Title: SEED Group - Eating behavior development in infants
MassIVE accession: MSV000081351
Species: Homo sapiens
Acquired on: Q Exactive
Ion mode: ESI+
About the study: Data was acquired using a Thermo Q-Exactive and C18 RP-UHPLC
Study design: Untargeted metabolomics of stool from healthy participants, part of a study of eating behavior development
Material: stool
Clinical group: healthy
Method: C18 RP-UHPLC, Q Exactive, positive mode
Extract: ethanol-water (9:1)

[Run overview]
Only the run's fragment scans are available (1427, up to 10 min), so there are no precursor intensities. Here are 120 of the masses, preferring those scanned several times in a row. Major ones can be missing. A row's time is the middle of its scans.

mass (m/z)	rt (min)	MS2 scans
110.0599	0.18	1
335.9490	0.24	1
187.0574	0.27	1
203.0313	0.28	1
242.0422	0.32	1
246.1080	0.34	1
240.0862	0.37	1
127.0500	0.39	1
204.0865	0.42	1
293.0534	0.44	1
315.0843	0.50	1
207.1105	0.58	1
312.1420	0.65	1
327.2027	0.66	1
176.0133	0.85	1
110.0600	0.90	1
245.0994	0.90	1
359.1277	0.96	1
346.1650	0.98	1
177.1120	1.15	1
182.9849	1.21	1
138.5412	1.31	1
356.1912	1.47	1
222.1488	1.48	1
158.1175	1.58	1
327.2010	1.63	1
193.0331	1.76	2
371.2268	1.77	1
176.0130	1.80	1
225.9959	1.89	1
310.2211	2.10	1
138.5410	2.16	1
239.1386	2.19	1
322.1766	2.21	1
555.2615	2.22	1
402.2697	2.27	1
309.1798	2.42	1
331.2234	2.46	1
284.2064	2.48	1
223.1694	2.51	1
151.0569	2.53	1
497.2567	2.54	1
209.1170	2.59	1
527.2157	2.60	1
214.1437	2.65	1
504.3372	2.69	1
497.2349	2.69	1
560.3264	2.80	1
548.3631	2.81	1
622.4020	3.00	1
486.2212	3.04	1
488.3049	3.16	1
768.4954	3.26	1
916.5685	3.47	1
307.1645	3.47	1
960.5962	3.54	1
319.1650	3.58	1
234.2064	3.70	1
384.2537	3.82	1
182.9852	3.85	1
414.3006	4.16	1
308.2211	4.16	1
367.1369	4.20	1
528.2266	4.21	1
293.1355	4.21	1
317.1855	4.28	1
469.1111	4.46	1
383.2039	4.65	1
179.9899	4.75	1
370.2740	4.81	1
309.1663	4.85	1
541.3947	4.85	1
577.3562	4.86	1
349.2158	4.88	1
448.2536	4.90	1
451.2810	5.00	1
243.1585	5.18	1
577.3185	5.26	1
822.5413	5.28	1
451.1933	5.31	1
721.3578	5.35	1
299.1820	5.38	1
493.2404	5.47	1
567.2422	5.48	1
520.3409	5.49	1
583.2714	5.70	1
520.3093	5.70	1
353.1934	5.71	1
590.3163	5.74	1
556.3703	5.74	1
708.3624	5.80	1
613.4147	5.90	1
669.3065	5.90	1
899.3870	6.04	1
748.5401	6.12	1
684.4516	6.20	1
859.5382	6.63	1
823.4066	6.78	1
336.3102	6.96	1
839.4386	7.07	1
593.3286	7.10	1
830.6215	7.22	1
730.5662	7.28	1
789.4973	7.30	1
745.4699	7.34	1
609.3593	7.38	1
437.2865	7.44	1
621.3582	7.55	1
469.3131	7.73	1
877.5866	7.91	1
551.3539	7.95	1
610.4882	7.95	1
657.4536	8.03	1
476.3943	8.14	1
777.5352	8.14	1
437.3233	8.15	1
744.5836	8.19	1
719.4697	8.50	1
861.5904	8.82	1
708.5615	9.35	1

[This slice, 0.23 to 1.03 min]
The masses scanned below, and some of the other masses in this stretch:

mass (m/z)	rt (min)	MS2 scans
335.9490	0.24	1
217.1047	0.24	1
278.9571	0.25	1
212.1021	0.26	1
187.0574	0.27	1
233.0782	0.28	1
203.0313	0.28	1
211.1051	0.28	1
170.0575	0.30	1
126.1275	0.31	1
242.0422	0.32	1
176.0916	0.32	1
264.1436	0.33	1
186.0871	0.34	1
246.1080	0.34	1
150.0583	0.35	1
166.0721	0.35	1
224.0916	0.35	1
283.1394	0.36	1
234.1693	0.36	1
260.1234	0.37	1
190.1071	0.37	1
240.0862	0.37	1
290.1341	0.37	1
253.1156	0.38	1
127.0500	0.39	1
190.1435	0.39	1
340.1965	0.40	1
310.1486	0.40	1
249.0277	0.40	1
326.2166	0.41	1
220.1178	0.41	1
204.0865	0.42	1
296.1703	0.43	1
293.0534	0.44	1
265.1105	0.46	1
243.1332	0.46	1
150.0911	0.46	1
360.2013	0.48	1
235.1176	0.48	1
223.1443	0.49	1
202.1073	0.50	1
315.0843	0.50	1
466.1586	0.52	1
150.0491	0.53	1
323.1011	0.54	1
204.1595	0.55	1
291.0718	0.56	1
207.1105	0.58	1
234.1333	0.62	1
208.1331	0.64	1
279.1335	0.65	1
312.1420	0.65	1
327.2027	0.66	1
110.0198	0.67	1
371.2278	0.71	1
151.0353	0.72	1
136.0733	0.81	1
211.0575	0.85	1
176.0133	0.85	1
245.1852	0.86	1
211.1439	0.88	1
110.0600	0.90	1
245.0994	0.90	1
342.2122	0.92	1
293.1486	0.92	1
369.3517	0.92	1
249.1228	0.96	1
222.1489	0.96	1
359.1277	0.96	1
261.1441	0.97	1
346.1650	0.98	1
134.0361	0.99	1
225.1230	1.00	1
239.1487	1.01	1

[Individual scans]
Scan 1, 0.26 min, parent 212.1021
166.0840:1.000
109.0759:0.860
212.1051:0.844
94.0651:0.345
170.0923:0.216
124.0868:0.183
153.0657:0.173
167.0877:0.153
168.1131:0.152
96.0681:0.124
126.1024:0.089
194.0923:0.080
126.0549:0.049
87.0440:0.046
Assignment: Precursor loses C2H2O to 170.0923, CO2 to 168.1131. Fragments with one fitting formula: 170.0923 C7H12N3O2+, 168.1131 C8H14N3O+, 153.0657 C7H9N2O2+, 126.1024 C6H12N3+, 124.0868 C6H10N3+, 109.0759 C6H9N2+, 94.0651 C6H8N+.

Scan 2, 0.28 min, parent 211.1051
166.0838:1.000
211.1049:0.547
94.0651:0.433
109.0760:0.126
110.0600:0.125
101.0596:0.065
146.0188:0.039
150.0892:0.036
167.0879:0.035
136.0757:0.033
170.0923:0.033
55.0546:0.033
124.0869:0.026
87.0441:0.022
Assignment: Ion C8H16N2NaO3+, likely [M+Na]+ of C8H16N2O3; structure open. Class: Carboxylic acids and derivatives.
Possible structures for C8H16N2O3 [M+Na]+ (probability): 0.26 N-alpha-acetyllysine, CC(=O)NC(CCCCN)C(=O)O; 0.04 5-amino-2-(propanoylamino)pentanoic acid, CCC(=O)NC(CCCN)C(=O)O (in silico); 0.70 other
Fragment ions: 211.1049: precursor; 166.0838: C7H13NNaO2+ (CH3NO lost); 110.0600: C6H8NO+; 109.0760: C6H9N2+; 101.0596: C5H9O2+; 94.0651: C6H8N+

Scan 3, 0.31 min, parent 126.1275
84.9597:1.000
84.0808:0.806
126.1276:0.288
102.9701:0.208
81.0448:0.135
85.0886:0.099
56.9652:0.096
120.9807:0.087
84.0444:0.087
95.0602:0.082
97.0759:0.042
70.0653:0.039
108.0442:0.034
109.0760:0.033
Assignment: Composition C8H16N+; not identified further. Some main peaks are unassigned, so the spectrum may be mixed.

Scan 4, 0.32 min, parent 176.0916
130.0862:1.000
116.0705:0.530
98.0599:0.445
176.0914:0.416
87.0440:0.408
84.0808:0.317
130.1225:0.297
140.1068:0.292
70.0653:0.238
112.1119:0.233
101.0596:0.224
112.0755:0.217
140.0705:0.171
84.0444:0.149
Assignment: Ion C7H14NO4+, likely [M+H]+ of C7H13NO4; structure open. Class: Carboxylic acids and derivatives.
Possible structures for C7H13NO4 [M+H]+ (probability): 0.14 CC(CC(=O)O)NC(C)C(=O)O; 0.86 other
Fragment ions: 176.0914: precursor; 140.0705: C7H10NO2+ (2 H2O lost); 130.0862: C6H12NO2+ (CH2O2 lost); 116.0705: C5H10NO2+ (C2H4O2 lost); 112.0755: C6H10NO+ (CH2O2 + H2O lost); 101.0596: C5H9O2+ (C2H5NO2 lost); 98.0599: C5H8NO+ (C2H6O3 lost); 87.0440: C4H7O2+ (C3H7NO2 lost); 84.0808: C5H10N+ (C2H4O4 lost); 84.0444: C4H6NO+ (C3H8O3 lost); 70.0653: C4H8N+

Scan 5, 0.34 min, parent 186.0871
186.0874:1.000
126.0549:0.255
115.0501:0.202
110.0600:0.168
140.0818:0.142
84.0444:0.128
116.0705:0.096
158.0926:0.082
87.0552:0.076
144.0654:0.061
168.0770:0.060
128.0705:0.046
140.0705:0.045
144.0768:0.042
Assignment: Tentative composition C7H12N3O3+.
Fragment ions: 186.0874: precursor; 168.0770: C7H10N3O2+ (H2O lost); 158.0926: C6H12N3O2+ (CO lost); 144.0768: C5H10N3O2+ (C2H2O lost); 144.0654: C6H10NO3+ (CH2N2 lost); 140.0818: C6H10N3O+ (CH2O2 lost); 128.0705: C6H10NO2+ (CH2N2O lost); 126.0549: C6H8NO2+ (CH4N2O lost); 116.0705: C5H10NO2+ (C2H2N2O lost); 115.0501: C4H7N2O2+ (C3H5NO lost); 110.0600: C6H8NO+ (CH4N2O2 lost); 87.0552: C3H7N2O+ (C4H5NO2 lost); 84.0444: C4H6NO+

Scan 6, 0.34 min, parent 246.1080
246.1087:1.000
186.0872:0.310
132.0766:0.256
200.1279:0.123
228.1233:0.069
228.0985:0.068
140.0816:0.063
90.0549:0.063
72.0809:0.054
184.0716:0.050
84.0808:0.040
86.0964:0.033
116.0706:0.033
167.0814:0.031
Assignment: Composition C9H16N3O5+; not identified further.
Fragment ions: 246.1087: precursor; 228.0985: C9H14N3O4+ (H2O lost); 186.0872: C7H12N3O3+ (C2H4O2 lost); 184.0716: C7H10N3O3+ (C2H6O2 lost); 167.0814: C8H11N2O2+ (CH5NO3 lost); 140.0816: C6H10N3O+; 132.0766: C4H10N3O2+; 116.0706: C5H10NO2+; 90.0549: C3H8NO2+; 86.0964: C5H12N+; 84.0808: C5H10N+; 72.0809: C4H10N+

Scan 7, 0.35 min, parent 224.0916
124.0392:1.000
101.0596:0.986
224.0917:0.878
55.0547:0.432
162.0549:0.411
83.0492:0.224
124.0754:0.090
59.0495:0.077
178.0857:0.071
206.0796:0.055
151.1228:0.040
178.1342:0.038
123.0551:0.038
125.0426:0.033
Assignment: Ion C11H14NO4+, likely [M]+ of C11H14NO4; structure open.
Possible structures for C11H14NO4 [M]+ (probability): 0.21 O=C(O)CCCC[n+]1cccc(C(=O)O)c1 (in silico); 0.79 other
Fragment ions: 224.0917: precursor; 178.0857: C10H12NO2+ (CH2O2 lost); 162.0549: C9H8NO2+ (C2H6O2 lost); 124.0754: C7H10NO+; 124.0392: C6H6NO2+; 101.0596: C5H9O2+; 83.0492: C5H7O+; 59.0495: C3H7O+; 55.0547: C4H7+

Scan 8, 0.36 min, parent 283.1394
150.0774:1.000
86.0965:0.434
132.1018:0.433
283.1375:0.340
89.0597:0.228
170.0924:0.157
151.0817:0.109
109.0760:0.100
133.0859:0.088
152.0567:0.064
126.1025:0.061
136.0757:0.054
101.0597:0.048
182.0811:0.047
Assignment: Tentative composition C12H19N4O4+. This ion alone may not settle the call.
Fragment ions: 283.1375: precursor; 182.0811: C9H12NO3+; 170.0924: C7H12N3O2+; 136.0757: C8H10NO+; 132.1018: C6H14NO2+; 126.1025: C6H12N3+; 109.0760: C6H9N2+; 101.0597: C5H9O2+; 89.0597: C4H9O2+; 86.0965: C5H12N+

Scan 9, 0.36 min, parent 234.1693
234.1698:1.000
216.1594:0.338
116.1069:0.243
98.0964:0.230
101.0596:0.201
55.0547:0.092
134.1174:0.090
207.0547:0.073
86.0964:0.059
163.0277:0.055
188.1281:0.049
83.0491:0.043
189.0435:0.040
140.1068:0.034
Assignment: Ion C11H24NO4+, likely [M+H]+ of C11H23NO4; structure open.
Possible structures for C11H23NO4 [M+H]+ (probability): 0.11 CC(O)CN(CCCCC(=O)O)CC(C)O (in silico); 0.89 other
Fragment ions: 234.1698: precursor; 216.1594: C11H22NO3+ (H2O lost); 188.1281: C9H18NO3+ (C2H6O lost); 140.1068: C8H14NO+; 134.1174: C6H16NO2+; 116.1069: C6H14NO+; 101.0596: C5H9O2+; 98.0964: C6H12N+; 86.0964: C5H12N+; 83.0491: C5H7O+; 55.0547: C4H7+

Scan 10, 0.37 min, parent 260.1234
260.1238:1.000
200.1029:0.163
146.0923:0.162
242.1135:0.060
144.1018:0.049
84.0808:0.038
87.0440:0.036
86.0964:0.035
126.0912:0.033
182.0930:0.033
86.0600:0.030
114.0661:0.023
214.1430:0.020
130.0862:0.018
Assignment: Composition C10H18N3O5+; not identified further.
Fragment ions: 260.1238: precursor; 242.1135: C10H16N3O4+ (H2O lost); 200.1029: C8H14N3O3+ (C2H4O2 lost); 182.0930: C8H12N3O2+ (C2H6O3 lost); 146.0923: C5H12N3O2+; 144.1018: C7H14NO2+; 130.0862: C6H12NO2+; 126.0912: C7H12NO+; 114.0661: C4H8N3O+; 87.0440: C4H7O2+; 86.0964: C5H12N+; 86.0600: C4H8NO+; 84.0808: C5H10N+

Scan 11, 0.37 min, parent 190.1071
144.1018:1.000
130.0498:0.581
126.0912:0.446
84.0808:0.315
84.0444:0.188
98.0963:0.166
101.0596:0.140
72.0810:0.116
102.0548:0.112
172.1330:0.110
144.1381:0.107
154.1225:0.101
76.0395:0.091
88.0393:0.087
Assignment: Composition C8H16NO4+; not identified further.
Fragment ions: 144.1018: C7H14NO2+ (CH2O2 lost); 130.0498: C5H8NO3+ (C3H8O lost); 126.0912: C7H12NO+ (CH2O2 + H2O lost); 102.0548: C4H8NO2+ (C4H8O2 lost); 101.0596: C5H9O2+ (C3H7NO2 lost); 98.0963: C6H12N+ (C2H4O4 lost); 88.0393: C3H6NO2+; 84.0808: C5H10N+; 84.0444: C4H6NO+; 76.0395: C2H6NO2+; 72.0810: C4H10N+

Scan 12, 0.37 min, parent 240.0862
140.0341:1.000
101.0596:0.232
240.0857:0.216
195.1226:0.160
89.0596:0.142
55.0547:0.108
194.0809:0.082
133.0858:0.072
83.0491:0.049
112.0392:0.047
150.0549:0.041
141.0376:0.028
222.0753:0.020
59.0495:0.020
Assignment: Ion C11H14NO5+, likely [M+H]+ of C11H13NO5; structure open.
Fragment ions: 240.0857: precursor; 194.0809: C10H12NO3+ (CH2O2 lost); 150.0549: C8H8NO2+ (C3H6O3 lost); 140.0341: C6H6NO3+; 112.0392: C5H6NO2+; 101.0596: C5H9O2+; 89.0596: C4H9O2+; 83.0491: C5H7O+; 55.0547: C4H7+

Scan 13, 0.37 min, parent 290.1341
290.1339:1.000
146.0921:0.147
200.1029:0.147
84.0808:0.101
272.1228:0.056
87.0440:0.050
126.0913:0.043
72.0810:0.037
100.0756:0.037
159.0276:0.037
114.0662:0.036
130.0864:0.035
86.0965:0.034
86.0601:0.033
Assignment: Composition C11H20N3O6+; not identified further. A better scan would help confirm this.
Fragment ions: 290.1339: precursor; 200.1029: C8H14N3O3+ (C3H6O3 lost); 159.0276: C4H5N3O4+•; 146.0921: C5H12N3O2+; 130.0864: C6H12NO2+; 126.0913: C7H12NO+; 114.0662: C4H8N3O+; 100.0756: C5H10NO+; 87.0440: C4H7O2+; 86.0965: C5H12N+; 86.0601: C4H8NO+; 84.0808: C5H10N+; 72.0810: C4H10N+

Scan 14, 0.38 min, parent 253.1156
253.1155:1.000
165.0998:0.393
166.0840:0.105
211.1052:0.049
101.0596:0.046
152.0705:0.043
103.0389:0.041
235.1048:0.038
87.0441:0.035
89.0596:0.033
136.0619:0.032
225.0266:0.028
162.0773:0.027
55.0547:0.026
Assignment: Tentative composition C10H18N2NaO4+.
Fragment ions: 253.1155: precursor; 235.1048: C10H16N2NaO3+ (H2O lost); 211.1052: C8H16N2NaO3+ (C2H2O lost); 166.0840: C7H13NNaO2+ (C3H5NO2 lost); 165.0998: C7H14N2NaO+ (C3H4O3 lost); 152.0705: C8H10NO2+; 103.0389: C4H7O3+; 101.0596: C5H9O2+; 89.0596: C4H9O2+; 87.0441: C4H7O2+; 55.0547: C4H7+

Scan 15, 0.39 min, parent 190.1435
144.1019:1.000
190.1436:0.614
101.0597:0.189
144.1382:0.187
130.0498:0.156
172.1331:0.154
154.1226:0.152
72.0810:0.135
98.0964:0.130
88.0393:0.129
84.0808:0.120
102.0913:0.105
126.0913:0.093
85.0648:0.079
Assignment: Ion C9H20NO3+, likely [M+H]+ of C9H19NO3; structure open.
Fragment ions: 190.1436: precursor; 172.1331: C9H18NO2+ (H2O lost); 154.1226: C9H16NO+ (2 H2O lost); 144.1382: C8H18NO+ (CH2O2 lost); 144.1019: C7H14NO2+ (C2H6O lost); 126.0913: C7H12NO+; 102.0913: C5H12NO+ (C4H8O2 lost); 101.0597: C5H9O2+ (C4H11NO lost); 98.0964: C6H12N+ (C3H8O3 lost); 88.0393: C3H6NO2+; 85.0648: C5H9O+; 84.0808: C5H10N+; 72.0810: C4H10N+

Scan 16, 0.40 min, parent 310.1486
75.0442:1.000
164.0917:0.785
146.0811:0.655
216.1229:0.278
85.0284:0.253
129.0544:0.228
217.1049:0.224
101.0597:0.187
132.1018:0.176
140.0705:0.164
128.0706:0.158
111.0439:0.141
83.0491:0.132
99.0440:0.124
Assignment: Tentative composition C12H24NO8+.
Fragment ions: 216.1229: C10H18NO4+ (C2H6O4 lost); 164.0917: C6H14NO4+; 146.0811: C6H12NO3+; 140.0705: C7H10NO2+; 132.1018: C6H14NO2+; 129.0544: C6H9O3+; 128.0706: C6H10NO2+; 111.0439: C6H7O2+; 101.0597: C5H9O2+; 99.0440: C5H7O2+; 85.0284: C4H5O2+; 83.0491: C5H7O+; 75.0442: C3H7O2+

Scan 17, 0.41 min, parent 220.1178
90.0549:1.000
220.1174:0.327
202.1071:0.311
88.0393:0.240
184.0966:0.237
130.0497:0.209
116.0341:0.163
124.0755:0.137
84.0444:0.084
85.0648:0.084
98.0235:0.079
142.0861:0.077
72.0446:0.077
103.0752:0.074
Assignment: Tentative: pantothenic acid (C9H17NO5, [M+H]+), CC(C)(CO)C(O)C(=O)NCCC(=O)O, or a close isomer.
Fragment ions: 220.1174: precursor; 202.1071: C9H16NO4+ (H2O lost); 184.0966: C9H14NO3+ (2 H2O lost); 142.0861: C7H12NO2+ (C2H6O3 lost); 124.0755: C7H10NO+; 116.0341: C4H6NO3+; 103.0752: C5H11O2+; 98.0235: C4H4NO2+; 90.0549: C3H8NO2+; 85.0648: C5H9O+; 72.0446: C3H6NO+

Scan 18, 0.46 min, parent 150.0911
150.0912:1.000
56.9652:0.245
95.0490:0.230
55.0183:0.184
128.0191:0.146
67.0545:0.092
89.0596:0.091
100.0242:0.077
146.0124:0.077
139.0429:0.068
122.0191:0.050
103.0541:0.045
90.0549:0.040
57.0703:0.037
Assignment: Tentative composition C9H12NO+.

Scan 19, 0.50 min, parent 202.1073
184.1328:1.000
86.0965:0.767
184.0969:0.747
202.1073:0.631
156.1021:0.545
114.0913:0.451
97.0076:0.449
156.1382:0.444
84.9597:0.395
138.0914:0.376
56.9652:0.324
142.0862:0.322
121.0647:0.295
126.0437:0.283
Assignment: Appears at about the same time as scan 17, and the two masses fit one molecule, C9H17NO5, as [M+H]+ there and [M+H-H2O]+ here. That would make the ion C9H16NO4+.
Fragment ions: 202.1073: precursor; 184.0969: C9H14NO3+ (H2O lost); 156.1021: C8H14NO2+ (CH2O2 lost); 142.0862: C7H12NO2+ (C2H4O2 lost); 138.0914: C8H12NO+ (CH2O2 + H2O lost); 121.0647: C8H9O+; 114.0913: C6H12NO+ (C3H4O3 lost); 86.0965: C5H12N+

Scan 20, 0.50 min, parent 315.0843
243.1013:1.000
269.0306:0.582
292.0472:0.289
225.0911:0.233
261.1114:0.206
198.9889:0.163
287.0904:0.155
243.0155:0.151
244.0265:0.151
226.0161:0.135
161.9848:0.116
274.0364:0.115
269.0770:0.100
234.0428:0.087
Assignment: Tentative composition C15H16NaO6+. This ion alone may not settle the call. Some main peaks are unassigned, so the spectrum may be mixed.

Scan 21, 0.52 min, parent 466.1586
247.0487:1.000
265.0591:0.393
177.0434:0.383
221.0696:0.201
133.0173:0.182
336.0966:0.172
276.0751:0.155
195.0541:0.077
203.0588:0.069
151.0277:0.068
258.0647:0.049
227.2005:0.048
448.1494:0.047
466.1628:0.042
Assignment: Formula candidates: C22H23F3N3O5+ 0.11.

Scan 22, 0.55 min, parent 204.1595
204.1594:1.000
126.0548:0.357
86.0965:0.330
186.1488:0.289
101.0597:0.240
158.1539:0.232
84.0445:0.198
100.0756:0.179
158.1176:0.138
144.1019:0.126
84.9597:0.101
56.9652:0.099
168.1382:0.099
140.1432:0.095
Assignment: Ion C10H22NO3+, likely [M+H]+ of C10H21NO3; structure open.
Fragment ions: 204.1594: precursor; 186.1488: C10H20NO2+ (H2O lost); 168.1382: C10H18NO+ (2 H2O lost); 158.1539: C9H20NO+ (CH2O2 lost); 158.1176: C8H16NO2+ (C2H6O lost); 144.1019: C7H14NO2+ (C3H8O lost); 140.1432: C9H18N+ (CH2O2 + H2O lost); 101.0597: C5H9O2+; 100.0756: C5H10NO+; 86.0965: C5H12N+; 84.0445: C4H6NO+

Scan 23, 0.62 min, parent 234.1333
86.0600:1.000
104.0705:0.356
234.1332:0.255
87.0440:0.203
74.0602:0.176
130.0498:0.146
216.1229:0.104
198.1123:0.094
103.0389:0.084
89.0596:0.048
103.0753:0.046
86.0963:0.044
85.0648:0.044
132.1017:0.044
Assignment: C10H19NO5, seen as [M+H]+. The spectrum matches Hopantenic acid, CC(C)(CO)C(O)C(=O)NCCCC(=O)O (MSI level 2). (Organic acids and derivatives / Carboxylic acids and derivatives).
Fragment ions: 234.1332: precursor; 216.1229: C10H18NO4+ (H2O lost); 198.1123: C10H16NO3+ (2 H2O lost); 130.0498: C5H8NO3+ (*C(=O)NCCCC(=O)O); 104.0705: C4H10NO2+ (*NCCCC(=O)O); 103.0753: C5H11O2+ (*C(O)C(C)(C)CO); 87.0440: C4H7O2+ (*CCCC(=O)O); 86.0600: C4H8NO+; 85.0648: C5H9O+

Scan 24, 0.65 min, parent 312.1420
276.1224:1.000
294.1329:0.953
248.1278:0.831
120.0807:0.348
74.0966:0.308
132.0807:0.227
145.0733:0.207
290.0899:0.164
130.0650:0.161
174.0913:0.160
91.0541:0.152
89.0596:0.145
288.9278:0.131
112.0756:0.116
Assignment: Ion C15H22NO6+, likely [M+H]+ of C15H21NO6; structure open.
Possible structures for C15H21NO6 [M+H]+ (probability): 0.13 CC1OC(O)(CNC(Cc2ccccc2)C(=O)O)C(O)C1O (in silico); 0.87 other
Fragment ions: 294.1329: C15H20NO5+ (H2O lost); 276.1224: C15H18NO4+ (2 H2O lost); 248.1278: C14H18NO3+ (CH2O2 + H2O lost); 174.0913: C11H12NO+; 132.0807: C9H10N+; 130.0650: C9H8N+; 120.0807: C8H10N+; 112.0756: C6H10NO+; 91.0541: C7H7+; 89.0596: C4H9O2+; 74.0966: C4H12N+

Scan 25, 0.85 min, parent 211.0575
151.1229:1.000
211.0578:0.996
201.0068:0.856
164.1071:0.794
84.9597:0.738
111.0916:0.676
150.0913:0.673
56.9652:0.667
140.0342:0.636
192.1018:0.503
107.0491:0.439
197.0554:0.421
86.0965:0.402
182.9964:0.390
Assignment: Fragments with one fitting formula: 140.0342 C6H6NO3+.

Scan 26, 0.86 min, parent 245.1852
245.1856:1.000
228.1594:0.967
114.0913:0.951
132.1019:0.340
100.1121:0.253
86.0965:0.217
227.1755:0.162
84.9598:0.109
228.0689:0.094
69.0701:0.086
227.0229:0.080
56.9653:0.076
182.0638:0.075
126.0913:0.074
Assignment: Ion C12H25N2O3+, likely [M+H]+ of C12H24N2O3; structure open.
Possible structures for C12H24N2O3 [M+H]+ (probability): 0.48 N-(6-aminohexanoyl)-6-aminohexanoic acid, NCCCCCC(=O)NCCCCCC(=O)O; 0.09 2-(6-aminohexanoylamino)-4-methylpentanoic acid, CC(C)CC(NC(=O)CCCCCN)C(=O)O; 0.43 other
Fragment ions: 245.1856: precursor; 228.1594: C12H22NO3+ (NH3 lost); 227.1755: C12H23N2O2+ (H2O lost); 132.1019: C6H14NO2+; 126.0913: C7H12NO+; 114.0913: C6H12NO+; 100.1121: C6H14N+; 86.0965: C5H12N+; 69.0701: C5H9+

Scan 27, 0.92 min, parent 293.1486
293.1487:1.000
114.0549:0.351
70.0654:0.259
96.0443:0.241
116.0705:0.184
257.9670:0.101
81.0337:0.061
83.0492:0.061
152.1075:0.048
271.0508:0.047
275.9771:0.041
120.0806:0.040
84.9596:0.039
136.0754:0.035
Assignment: Level 4: C15H20N2O4 | [M+H]+.
Fragment ions: 293.1487: precursor; 152.1075: C9H14NO+; 136.0754: C8H10NO+; 120.0806: C8H10N+; 116.0705: C5H10NO2+; 114.0549: C5H8NO2+; 96.0443: C5H6NO+; 83.0492: C5H7O+; 81.0337: C5H5O+; 70.0654: C4H8N+

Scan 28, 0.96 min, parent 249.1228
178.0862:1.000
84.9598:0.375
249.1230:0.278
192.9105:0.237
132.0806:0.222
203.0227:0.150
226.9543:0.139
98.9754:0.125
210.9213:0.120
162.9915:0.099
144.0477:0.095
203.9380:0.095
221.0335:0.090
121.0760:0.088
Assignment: Ion C13H17N2O3+, likely [M+H]+ of C13H16N2O3; structure open.
Fragment ions: 249.1230: precursor; 178.0862: C10H12NO2+ (C3H5NO lost); 132.0806: C9H10N+; 121.0760: C7H9N2+

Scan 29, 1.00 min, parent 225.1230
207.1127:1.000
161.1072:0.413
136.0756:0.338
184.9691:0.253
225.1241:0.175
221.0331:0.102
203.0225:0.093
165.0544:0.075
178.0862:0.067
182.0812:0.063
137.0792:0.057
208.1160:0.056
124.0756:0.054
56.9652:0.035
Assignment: Ion C11H17N2O3+, likely [M+H]+ of C11H16N2O3; structure open.
Fragment ions: 225.1241: precursor; 207.1127: C11H15N2O2+ (H2O lost); 182.0812: C9H12NO3+ (C2H5N lost); 178.0862: C10H12NO2+ (CH5NO lost); 165.0544: C9H9O3+ (C2H8N2 lost); 161.1072: C10H13N2+ (CH2O2 + H2O lost); 136.0756: C8H10NO+ (C3H7NO2 lost); 124.0756: C7H10NO+

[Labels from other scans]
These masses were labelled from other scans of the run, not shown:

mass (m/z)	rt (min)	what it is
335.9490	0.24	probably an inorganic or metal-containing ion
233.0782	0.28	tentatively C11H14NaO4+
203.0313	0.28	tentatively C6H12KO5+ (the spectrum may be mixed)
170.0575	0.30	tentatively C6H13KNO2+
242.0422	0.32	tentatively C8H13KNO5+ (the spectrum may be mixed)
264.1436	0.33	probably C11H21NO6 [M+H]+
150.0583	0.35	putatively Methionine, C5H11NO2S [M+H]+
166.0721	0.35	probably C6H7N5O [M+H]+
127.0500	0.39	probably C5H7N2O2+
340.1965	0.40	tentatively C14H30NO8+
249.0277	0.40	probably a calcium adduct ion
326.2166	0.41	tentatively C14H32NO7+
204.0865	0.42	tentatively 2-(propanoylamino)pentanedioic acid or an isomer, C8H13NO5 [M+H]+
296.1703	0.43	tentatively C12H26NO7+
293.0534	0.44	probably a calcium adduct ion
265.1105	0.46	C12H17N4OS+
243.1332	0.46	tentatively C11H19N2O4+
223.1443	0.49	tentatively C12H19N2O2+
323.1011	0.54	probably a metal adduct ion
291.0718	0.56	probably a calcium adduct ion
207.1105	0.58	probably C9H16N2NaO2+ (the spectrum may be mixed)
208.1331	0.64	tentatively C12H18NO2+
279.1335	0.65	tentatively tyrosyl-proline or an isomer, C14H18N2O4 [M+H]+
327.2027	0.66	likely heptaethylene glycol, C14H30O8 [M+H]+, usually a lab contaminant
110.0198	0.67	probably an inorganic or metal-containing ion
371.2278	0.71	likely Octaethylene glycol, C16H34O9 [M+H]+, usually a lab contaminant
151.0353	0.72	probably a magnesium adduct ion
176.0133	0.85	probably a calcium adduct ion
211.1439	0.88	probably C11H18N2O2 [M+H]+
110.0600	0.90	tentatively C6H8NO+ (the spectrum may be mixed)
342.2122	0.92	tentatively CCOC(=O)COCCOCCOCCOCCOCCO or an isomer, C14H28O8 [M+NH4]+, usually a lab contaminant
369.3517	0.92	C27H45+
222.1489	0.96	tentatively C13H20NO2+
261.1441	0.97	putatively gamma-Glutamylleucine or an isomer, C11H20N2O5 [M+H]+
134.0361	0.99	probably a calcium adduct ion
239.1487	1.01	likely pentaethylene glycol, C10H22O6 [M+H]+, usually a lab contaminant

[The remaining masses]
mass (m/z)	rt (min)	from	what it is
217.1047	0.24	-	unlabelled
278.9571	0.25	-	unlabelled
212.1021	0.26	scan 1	unlabelled
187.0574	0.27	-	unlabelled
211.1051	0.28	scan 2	probably C8H16N2O3 [M+Na]+
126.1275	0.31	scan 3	probably C8H16N+ (the spectrum may be mixed)
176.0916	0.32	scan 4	probably C7H13NO4 [M+H]+
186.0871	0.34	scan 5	tentatively C7H12N3O3+
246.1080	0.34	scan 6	C9H16N3O5+
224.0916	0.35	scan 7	probably C11H14NO4 [M]+
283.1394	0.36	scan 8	tentatively C12H19N4O4+
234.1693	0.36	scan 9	probably C11H23NO4 [M+H]+
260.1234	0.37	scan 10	C10H18N3O5+
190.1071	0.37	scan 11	C8H16NO4+
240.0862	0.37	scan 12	probably C11H13NO5 [M+H]+
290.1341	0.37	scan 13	probably C11H20N3O6+
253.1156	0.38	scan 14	tentatively C10H18N2NaO4+
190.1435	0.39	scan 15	probably C9H19NO3 [M+H]+
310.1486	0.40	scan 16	tentatively C12H24NO8+
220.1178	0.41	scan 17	tentatively pantothenic acid or an isomer, C9H17NO5 [M+H]+
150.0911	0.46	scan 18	tentatively C9H12NO+
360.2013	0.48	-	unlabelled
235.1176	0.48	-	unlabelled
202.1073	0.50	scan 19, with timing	probably [M+H-H2O]+ of the molecule that gives 220.1178 (tentatively pantothenic acid or an isomer)
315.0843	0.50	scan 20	tentatively C15H16NaO6+ (the spectrum may be mixed)
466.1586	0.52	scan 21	unlabelled
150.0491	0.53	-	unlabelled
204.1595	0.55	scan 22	probably C10H21NO3 [M+H]+
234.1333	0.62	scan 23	putatively Hopantenic acid, C10H19NO5 [M+H]+
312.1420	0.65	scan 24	probably C15H21NO6 [M+H]+
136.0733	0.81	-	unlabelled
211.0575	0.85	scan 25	unlabelled
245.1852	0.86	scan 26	probably C12H24N2O3 [M+H]+
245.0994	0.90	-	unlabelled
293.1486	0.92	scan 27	probably C15H20N2O4 [M+H]+
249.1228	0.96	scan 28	probably C13H16N2O3 [M+H]+
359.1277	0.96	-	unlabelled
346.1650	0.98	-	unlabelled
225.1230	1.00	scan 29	probably C11H16N2O3 [M+H]+

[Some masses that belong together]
- At 0.41 min, 2 masses probably come from one molecule, tentatively pantothenic acid or an isomer (C9H17NO5): 220.1178 [M+H]+ and 202.1073 [M+H-H2O]+.